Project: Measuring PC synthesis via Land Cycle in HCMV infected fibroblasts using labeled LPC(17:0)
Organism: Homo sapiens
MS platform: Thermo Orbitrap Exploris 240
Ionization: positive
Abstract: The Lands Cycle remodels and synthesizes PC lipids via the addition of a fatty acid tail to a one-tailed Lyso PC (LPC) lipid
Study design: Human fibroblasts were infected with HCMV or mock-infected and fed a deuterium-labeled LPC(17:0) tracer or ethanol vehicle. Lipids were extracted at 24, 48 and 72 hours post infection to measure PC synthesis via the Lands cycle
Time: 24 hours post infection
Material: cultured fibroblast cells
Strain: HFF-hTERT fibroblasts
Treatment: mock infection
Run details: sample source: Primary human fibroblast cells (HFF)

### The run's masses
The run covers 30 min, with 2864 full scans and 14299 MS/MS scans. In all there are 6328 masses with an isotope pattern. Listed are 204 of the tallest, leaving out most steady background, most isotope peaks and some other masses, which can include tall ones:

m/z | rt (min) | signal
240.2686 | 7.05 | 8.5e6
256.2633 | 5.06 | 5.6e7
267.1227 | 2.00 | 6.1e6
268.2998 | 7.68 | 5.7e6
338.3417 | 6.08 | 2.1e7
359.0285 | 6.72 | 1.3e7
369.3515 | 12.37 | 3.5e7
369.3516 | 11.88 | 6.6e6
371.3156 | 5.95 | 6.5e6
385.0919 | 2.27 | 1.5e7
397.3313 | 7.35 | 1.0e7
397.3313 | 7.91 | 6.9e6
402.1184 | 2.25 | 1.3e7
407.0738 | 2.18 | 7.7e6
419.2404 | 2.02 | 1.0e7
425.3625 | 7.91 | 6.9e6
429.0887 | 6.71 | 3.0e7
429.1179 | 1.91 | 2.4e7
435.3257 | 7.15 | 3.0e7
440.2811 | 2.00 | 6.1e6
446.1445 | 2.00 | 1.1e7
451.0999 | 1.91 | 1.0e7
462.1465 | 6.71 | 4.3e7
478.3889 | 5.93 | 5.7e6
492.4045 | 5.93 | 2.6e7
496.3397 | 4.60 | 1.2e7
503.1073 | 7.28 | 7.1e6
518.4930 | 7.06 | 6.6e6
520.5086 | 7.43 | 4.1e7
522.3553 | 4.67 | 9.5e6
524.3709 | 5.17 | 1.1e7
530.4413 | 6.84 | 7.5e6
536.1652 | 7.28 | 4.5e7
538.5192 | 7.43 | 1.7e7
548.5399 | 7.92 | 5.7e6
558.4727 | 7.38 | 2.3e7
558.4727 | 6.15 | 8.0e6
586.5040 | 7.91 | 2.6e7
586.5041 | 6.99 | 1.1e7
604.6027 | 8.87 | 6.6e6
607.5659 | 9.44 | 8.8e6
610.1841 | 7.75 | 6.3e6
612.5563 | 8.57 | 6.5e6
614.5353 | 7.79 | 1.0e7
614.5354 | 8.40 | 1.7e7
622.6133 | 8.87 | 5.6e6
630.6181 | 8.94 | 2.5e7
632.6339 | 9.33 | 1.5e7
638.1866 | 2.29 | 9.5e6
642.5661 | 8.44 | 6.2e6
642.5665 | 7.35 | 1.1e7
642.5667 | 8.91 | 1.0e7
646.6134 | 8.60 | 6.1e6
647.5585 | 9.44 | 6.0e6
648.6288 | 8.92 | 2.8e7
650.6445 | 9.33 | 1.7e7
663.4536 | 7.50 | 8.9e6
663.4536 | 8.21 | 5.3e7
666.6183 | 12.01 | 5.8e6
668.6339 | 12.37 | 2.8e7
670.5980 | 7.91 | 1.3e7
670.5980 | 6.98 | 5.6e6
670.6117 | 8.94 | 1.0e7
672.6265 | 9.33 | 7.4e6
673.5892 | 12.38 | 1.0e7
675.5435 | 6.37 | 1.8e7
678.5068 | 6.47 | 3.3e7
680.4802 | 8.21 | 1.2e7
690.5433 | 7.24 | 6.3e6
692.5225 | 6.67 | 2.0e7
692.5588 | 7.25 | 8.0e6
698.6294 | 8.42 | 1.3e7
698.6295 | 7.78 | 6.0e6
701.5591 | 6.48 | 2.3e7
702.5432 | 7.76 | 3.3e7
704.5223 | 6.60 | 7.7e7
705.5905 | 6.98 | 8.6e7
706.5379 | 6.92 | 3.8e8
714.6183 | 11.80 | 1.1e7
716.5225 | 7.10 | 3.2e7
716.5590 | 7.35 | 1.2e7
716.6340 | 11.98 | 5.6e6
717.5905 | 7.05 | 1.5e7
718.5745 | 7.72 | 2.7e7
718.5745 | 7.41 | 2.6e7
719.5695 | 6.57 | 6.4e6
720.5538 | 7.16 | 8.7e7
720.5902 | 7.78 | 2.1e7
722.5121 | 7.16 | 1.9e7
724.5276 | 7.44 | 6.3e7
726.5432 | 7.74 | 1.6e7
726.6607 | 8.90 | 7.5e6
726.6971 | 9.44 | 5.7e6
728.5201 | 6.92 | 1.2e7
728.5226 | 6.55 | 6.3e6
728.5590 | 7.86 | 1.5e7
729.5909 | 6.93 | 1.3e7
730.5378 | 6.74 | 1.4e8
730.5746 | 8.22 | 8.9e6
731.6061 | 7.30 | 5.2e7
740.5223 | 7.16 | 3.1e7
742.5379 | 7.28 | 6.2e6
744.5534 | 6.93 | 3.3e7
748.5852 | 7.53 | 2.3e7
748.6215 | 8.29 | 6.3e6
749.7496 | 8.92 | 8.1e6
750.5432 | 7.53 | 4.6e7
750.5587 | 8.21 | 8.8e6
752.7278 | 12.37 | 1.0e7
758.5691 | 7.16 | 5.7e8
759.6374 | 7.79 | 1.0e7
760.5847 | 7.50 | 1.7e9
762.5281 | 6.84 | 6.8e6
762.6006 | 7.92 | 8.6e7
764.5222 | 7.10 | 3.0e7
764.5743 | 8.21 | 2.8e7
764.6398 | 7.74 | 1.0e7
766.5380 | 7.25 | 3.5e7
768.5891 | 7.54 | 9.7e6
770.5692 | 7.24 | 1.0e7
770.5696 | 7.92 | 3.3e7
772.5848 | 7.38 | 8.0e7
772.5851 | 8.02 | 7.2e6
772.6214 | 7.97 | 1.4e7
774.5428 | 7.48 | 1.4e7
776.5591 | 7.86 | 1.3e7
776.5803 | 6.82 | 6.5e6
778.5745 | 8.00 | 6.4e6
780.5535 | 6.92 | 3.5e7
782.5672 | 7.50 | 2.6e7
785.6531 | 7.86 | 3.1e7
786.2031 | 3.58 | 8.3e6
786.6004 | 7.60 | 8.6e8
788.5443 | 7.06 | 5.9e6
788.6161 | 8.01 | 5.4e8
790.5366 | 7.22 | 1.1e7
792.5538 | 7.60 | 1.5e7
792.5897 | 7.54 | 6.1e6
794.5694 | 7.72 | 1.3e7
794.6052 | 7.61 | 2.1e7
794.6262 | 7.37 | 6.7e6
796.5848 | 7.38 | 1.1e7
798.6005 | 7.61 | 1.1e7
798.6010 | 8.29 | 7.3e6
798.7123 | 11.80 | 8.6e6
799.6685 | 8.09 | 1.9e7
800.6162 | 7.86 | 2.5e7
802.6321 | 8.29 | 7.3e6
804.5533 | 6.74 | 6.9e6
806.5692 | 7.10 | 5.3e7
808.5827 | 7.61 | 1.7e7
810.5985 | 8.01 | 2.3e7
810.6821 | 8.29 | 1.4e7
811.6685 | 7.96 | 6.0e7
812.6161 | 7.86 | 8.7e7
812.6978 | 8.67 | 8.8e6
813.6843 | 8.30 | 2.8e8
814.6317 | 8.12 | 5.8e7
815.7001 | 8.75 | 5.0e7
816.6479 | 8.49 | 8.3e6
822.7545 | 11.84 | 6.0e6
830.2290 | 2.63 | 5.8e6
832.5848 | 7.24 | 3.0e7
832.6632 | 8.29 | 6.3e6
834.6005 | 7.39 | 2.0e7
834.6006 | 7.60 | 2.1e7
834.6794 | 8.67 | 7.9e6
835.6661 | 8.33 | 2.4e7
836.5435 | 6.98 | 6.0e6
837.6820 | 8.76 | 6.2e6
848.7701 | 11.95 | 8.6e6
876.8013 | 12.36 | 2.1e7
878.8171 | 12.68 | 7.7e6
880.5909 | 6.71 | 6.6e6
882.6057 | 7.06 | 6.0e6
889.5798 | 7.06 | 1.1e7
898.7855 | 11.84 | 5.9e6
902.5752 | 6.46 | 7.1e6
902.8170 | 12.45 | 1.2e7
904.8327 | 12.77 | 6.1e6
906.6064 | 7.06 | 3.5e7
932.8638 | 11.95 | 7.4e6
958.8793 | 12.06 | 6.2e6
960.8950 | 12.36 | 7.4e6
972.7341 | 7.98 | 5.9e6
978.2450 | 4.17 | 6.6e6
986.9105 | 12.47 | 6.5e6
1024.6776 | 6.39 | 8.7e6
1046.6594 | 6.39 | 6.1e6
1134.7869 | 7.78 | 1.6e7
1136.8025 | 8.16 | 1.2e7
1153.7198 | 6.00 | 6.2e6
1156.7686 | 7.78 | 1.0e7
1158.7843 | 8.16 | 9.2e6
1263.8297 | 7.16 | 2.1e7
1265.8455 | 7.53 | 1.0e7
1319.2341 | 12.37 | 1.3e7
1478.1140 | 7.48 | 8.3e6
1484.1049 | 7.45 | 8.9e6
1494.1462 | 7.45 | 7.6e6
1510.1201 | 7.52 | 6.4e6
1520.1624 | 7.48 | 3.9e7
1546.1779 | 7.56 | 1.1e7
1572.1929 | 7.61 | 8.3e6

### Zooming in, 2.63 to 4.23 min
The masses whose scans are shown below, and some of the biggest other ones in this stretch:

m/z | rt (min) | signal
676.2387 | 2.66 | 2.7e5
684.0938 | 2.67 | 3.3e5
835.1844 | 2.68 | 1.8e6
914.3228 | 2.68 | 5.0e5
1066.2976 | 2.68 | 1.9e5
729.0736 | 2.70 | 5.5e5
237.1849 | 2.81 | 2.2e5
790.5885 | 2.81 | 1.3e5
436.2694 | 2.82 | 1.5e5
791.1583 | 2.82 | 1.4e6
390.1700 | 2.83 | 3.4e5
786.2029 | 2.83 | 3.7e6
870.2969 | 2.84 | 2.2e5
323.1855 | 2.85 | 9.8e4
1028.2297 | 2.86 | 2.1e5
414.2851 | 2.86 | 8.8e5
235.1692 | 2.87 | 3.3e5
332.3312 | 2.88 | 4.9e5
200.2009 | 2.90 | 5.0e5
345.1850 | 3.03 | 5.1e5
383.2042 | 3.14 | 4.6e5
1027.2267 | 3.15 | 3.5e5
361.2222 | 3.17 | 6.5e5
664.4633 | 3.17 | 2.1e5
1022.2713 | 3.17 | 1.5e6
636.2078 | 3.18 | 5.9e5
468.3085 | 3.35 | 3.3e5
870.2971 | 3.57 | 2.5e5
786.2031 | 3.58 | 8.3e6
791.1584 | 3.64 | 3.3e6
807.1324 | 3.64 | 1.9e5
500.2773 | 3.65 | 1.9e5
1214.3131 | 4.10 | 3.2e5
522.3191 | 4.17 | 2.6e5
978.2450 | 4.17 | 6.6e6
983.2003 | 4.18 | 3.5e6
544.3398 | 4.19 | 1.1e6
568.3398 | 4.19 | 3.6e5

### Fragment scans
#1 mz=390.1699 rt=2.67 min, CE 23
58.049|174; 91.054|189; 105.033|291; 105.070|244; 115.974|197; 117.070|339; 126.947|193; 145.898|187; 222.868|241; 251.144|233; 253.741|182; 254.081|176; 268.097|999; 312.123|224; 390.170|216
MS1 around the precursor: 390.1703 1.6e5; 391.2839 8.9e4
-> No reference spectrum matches. Formula candidates: C24H24NO4+ 0.86. Under C24H24NO4+: fragment formulas: 312.123 C18H18NO4+, 268.097 C16H14NO3+, 254.081 C15H12NO3+, 251.144 C18H19O+, 117.070 C9H9+, 105.070 C8H9+, 105.033 C7H5O+, 91.054 C7H7+. Precursor loses C6H6 to 312.123.

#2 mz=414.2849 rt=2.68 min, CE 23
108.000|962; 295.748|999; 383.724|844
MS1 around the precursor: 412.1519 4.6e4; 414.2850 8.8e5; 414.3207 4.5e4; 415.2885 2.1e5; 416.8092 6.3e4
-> Ion formula probably C22H40NO6+. Another ion of the same compound would help confirm this. Much of the strong signal is not assigned to this ion.

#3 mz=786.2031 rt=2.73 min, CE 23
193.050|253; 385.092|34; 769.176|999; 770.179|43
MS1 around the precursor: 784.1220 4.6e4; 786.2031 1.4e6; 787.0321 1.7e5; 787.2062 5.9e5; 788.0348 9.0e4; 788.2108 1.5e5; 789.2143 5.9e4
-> [M+NH4]+ of C40H32O16, probably O=C1OCCOC(=O)c2ccc(cc2)C(=O)OCCOC(=O)c2ccc(cc2)C(=O)OCCOC(=O)c2ccc(cc2)C(=O)OCCOC(=O)c2ccc1cc2. Confidence 0.72.
Peaks:
193.050 C10H9O4+
769.176 C40H33O16+
Structure candidates for C40H32O16 [M+NH4]+, most likely first:
O=C1OCCOC(=O)c2ccc(cc2)C(=O)OCCOC(=O)c2ccc(cc2)C(=O)OCCOC(=O)c2ccc(cc2)C(=O)OCCOC(=O)c2ccc1cc2: 72%
other: 28%

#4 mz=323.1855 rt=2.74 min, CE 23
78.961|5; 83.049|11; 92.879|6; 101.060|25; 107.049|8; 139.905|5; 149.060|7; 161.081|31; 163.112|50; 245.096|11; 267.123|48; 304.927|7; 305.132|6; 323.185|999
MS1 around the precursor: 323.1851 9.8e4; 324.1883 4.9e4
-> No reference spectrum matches. No confident formula. Precursor loses C4H8 to 267.123.

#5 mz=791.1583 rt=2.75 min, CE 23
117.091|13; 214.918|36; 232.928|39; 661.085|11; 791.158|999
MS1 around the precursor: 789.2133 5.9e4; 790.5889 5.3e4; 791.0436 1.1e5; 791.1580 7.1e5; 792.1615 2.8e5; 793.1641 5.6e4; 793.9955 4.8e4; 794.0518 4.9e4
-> Elutes with scan 3, and together they fit one molecule, C40H32O16, as [M+NH4]+ there and [M+Na]+ here. That would make the ion C40H32NaO16+.

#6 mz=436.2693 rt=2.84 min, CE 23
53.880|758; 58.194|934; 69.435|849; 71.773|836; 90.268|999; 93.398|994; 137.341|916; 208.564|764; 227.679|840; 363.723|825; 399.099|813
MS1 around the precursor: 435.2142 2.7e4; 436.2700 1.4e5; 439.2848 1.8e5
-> Ion formula probably C24H38NO6+. Another ion of the same compound would help confirm this. Much of the strong signal is not assigned to this ion.

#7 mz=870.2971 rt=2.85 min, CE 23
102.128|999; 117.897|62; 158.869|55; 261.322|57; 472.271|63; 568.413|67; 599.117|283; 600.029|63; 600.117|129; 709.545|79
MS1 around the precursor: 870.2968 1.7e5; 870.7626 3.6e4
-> Ion formula probably C46H48NO16+. Another ion of the same compound would help confirm this. Confidence 0.71.
Peaks:
102.128 C6H16N+
599.117 C32H23O12+

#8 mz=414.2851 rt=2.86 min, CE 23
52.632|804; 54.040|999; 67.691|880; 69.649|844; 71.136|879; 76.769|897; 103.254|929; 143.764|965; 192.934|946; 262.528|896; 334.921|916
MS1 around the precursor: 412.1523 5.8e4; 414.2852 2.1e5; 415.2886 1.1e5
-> Ion formula probably C22H40NO6+. Another ion of the same compound would help confirm this. Much of the strong signal is not assigned to this ion.

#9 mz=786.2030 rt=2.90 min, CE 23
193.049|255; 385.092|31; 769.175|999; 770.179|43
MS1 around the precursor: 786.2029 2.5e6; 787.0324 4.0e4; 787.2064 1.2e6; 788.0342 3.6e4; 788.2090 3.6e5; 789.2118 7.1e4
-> [M+NH4]+ of C40H32O16, probably O=C1OCCOC(=O)c2ccc(cc2)C(=O)OCCOC(=O)c2ccc(cc2)C(=O)OCCOC(=O)c2ccc(cc2)C(=O)OCCOC(=O)c2ccc1cc2. Confidence 0.72.
Peaks:
193.049 C10H9O4+
769.175 C40H33O16+
Structure candidates for C40H32O16 [M+NH4]+, most likely first:
O=C1OCCOC(=O)c2ccc(cc2)C(=O)OCCOC(=O)c2ccc(cc2)C(=O)OCCOC(=O)c2ccc(cc2)C(=O)OCCOC(=O)c2ccc1cc2: 72%
other: 28%

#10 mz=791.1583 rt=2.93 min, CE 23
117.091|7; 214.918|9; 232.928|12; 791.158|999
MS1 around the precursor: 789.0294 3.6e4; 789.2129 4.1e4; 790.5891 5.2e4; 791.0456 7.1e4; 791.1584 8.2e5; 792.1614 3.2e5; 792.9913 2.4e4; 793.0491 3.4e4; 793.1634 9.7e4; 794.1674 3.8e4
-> Comes out with scan 3, and the two masses fit one molecule, C40H32O16, as [M+NH4]+ there and [M+Na]+ here. That would make the ion C40H32NaO16+.

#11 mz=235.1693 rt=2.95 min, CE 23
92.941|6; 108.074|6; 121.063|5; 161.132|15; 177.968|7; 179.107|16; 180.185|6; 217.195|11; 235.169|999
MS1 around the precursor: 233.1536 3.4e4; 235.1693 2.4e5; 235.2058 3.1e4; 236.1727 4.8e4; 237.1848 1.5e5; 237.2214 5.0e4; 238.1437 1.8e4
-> Ion formula probably C15H23O2+.

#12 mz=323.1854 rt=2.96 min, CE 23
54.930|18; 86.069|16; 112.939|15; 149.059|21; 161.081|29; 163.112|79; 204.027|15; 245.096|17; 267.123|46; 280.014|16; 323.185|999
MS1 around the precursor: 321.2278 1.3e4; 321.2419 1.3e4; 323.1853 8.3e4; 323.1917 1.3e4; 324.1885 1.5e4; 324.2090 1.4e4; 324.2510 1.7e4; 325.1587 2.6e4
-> Ion formula probably C18H27O5+. Confidence 0.81.
Peaks:
149.059 C9H9O2+
161.081 C7H13O4+
163.112 C11H15O+
267.123 C14H19O5+
323.185 C18H27O5+ precursor

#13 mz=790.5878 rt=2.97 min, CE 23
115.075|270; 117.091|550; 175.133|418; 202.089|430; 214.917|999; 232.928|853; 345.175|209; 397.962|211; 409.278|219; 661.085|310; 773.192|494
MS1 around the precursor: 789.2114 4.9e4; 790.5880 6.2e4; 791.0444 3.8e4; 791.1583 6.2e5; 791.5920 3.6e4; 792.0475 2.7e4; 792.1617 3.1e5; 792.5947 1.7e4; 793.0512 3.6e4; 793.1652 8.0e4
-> Ion formula C39H84NO14+; adduct and structure open. Much of the strong signal is not assigned to this ion. The spectrum may be mixed.

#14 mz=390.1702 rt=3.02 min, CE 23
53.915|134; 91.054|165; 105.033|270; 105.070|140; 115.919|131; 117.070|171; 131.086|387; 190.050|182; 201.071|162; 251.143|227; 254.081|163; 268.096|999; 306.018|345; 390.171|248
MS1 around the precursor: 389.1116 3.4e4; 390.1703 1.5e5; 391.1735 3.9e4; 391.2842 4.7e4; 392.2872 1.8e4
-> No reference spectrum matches. No confident formula.

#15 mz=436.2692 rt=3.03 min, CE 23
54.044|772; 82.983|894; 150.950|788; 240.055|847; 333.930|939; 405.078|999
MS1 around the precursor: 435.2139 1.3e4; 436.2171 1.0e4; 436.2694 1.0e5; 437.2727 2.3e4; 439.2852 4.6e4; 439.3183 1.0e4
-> Ion formula probably C24H38NO6+. Another ion of the same compound would help confirm this. Much of the strong signal is not assigned to this ion.

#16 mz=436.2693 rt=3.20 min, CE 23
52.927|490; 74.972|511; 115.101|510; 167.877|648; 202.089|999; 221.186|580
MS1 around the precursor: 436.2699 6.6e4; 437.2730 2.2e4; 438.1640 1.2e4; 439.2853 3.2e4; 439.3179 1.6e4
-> Ion formula probably C24H38NO6+. Another ion of the same compound would help confirm this. Much of the strong signal is not assigned to this ion.

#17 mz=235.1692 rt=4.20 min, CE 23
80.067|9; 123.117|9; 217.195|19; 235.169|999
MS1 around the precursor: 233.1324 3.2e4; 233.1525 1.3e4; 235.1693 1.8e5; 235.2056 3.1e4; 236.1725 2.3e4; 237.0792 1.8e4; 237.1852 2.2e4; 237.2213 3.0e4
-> Ion formula probably C15H23O2+.

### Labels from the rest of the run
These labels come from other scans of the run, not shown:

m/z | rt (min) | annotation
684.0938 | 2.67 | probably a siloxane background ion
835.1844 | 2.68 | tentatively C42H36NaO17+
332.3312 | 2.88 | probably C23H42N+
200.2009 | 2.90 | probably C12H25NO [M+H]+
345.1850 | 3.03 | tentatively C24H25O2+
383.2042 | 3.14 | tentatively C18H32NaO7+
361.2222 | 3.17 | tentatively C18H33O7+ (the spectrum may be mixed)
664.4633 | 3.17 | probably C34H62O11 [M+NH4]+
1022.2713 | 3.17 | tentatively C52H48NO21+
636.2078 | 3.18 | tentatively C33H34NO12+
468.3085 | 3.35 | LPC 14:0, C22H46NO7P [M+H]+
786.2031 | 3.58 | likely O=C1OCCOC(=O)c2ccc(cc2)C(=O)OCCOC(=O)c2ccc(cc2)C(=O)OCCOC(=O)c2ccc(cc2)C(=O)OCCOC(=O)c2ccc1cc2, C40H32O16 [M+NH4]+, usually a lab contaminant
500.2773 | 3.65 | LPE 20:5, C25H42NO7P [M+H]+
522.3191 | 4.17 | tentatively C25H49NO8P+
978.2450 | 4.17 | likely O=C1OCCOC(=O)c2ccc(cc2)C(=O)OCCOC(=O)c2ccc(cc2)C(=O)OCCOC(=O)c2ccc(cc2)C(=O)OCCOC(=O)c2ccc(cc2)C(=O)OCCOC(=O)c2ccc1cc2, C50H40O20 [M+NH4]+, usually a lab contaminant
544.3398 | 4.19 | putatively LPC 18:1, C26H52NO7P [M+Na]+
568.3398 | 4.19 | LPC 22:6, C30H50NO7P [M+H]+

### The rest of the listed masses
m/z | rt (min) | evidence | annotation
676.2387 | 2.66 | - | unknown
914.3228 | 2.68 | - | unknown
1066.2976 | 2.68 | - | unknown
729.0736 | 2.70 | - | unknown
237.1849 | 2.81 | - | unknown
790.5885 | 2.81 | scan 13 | probably C39H84NO14+ (the spectrum may be mixed)
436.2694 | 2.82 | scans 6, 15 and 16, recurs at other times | tentatively C24H38NO6+ (the spectrum may be mixed) (perhaps background, or a peak's tail)
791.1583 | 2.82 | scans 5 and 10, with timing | probably [M+Na]+ of the molecule that gives 786.2029 (C40H32O16), usually a lab contaminant
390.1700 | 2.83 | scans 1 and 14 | unknown
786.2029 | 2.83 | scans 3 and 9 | likely O=C1OCCOC(=O)c2ccc(cc2)C(=O)OCCOC(=O)c2ccc(cc2)C(=O)OCCOC(=O)c2ccc(cc2)C(=O)OCCOC(=O)c2ccc1cc2, C40H32O16 [M+NH4]+, usually a lab contaminant
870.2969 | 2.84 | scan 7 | tentatively C46H48NO16+
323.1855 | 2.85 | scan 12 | tentatively C18H27O5+
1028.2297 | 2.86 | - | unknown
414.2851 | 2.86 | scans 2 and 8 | tentatively C22H40NO6+ (the spectrum may be mixed)
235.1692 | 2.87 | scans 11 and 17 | tentatively C15H23O2+
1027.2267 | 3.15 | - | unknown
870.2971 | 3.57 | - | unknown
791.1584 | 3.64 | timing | probably [M+Na]+ of the molecule that gives 786.2031 (C40H32O16), usually a lab contaminant
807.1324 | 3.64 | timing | probably [M+K]+ of the molecule that gives 786.2031 (C40H32O16), usually a lab contaminant
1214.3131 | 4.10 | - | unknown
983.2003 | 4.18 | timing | probably [M+Na]+ of the molecule that gives 978.2450 (C50H40O20), usually a lab contaminant

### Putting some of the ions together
- At 2.83 min, 2 masses probably come from one molecule, likely O=C1OCCOC(=O)c2ccc(cc2)C(=O)OCCOC(=O)c2ccc(cc2)C(=O)OCCOC(=O)c2ccc(cc2)C(=O)OCCOC(=O)c2ccc1cc2 (C40H32O16), usually a lab contaminant: 786.2029 [M+NH4]+ and 791.1583 [M+Na]+.
- At 3.58 min, 3 masses probably come from one molecule, likely O=C1OCCOC(=O)c2ccc(cc2)C(=O)OCCOC(=O)c2ccc(cc2)C(=O)OCCOC(=O)c2ccc(cc2)C(=O)OCCOC(=O)c2ccc1cc2 (C40H32O16), usually a lab contaminant: 786.2031 [M+NH4]+, 791.1584 [M+Na]+ and 807.1324 [M+K]+.
- At 4.17 min, 2 masses probably come from one molecule, likely O=C1OCCOC(=O)c2ccc(cc2)C(=O)OCCOC(=O)c2ccc(cc2)C(=O)OCCOC(=O)c2ccc(cc2)C(=O)OCCOC(=O)c2ccc(cc2)C(=O)OCCOC(=O)c2ccc1cc2 (C50H40O20), usually a lab contaminant: 978.2450 [M+NH4]+ and 983.2003 [M+Na]+.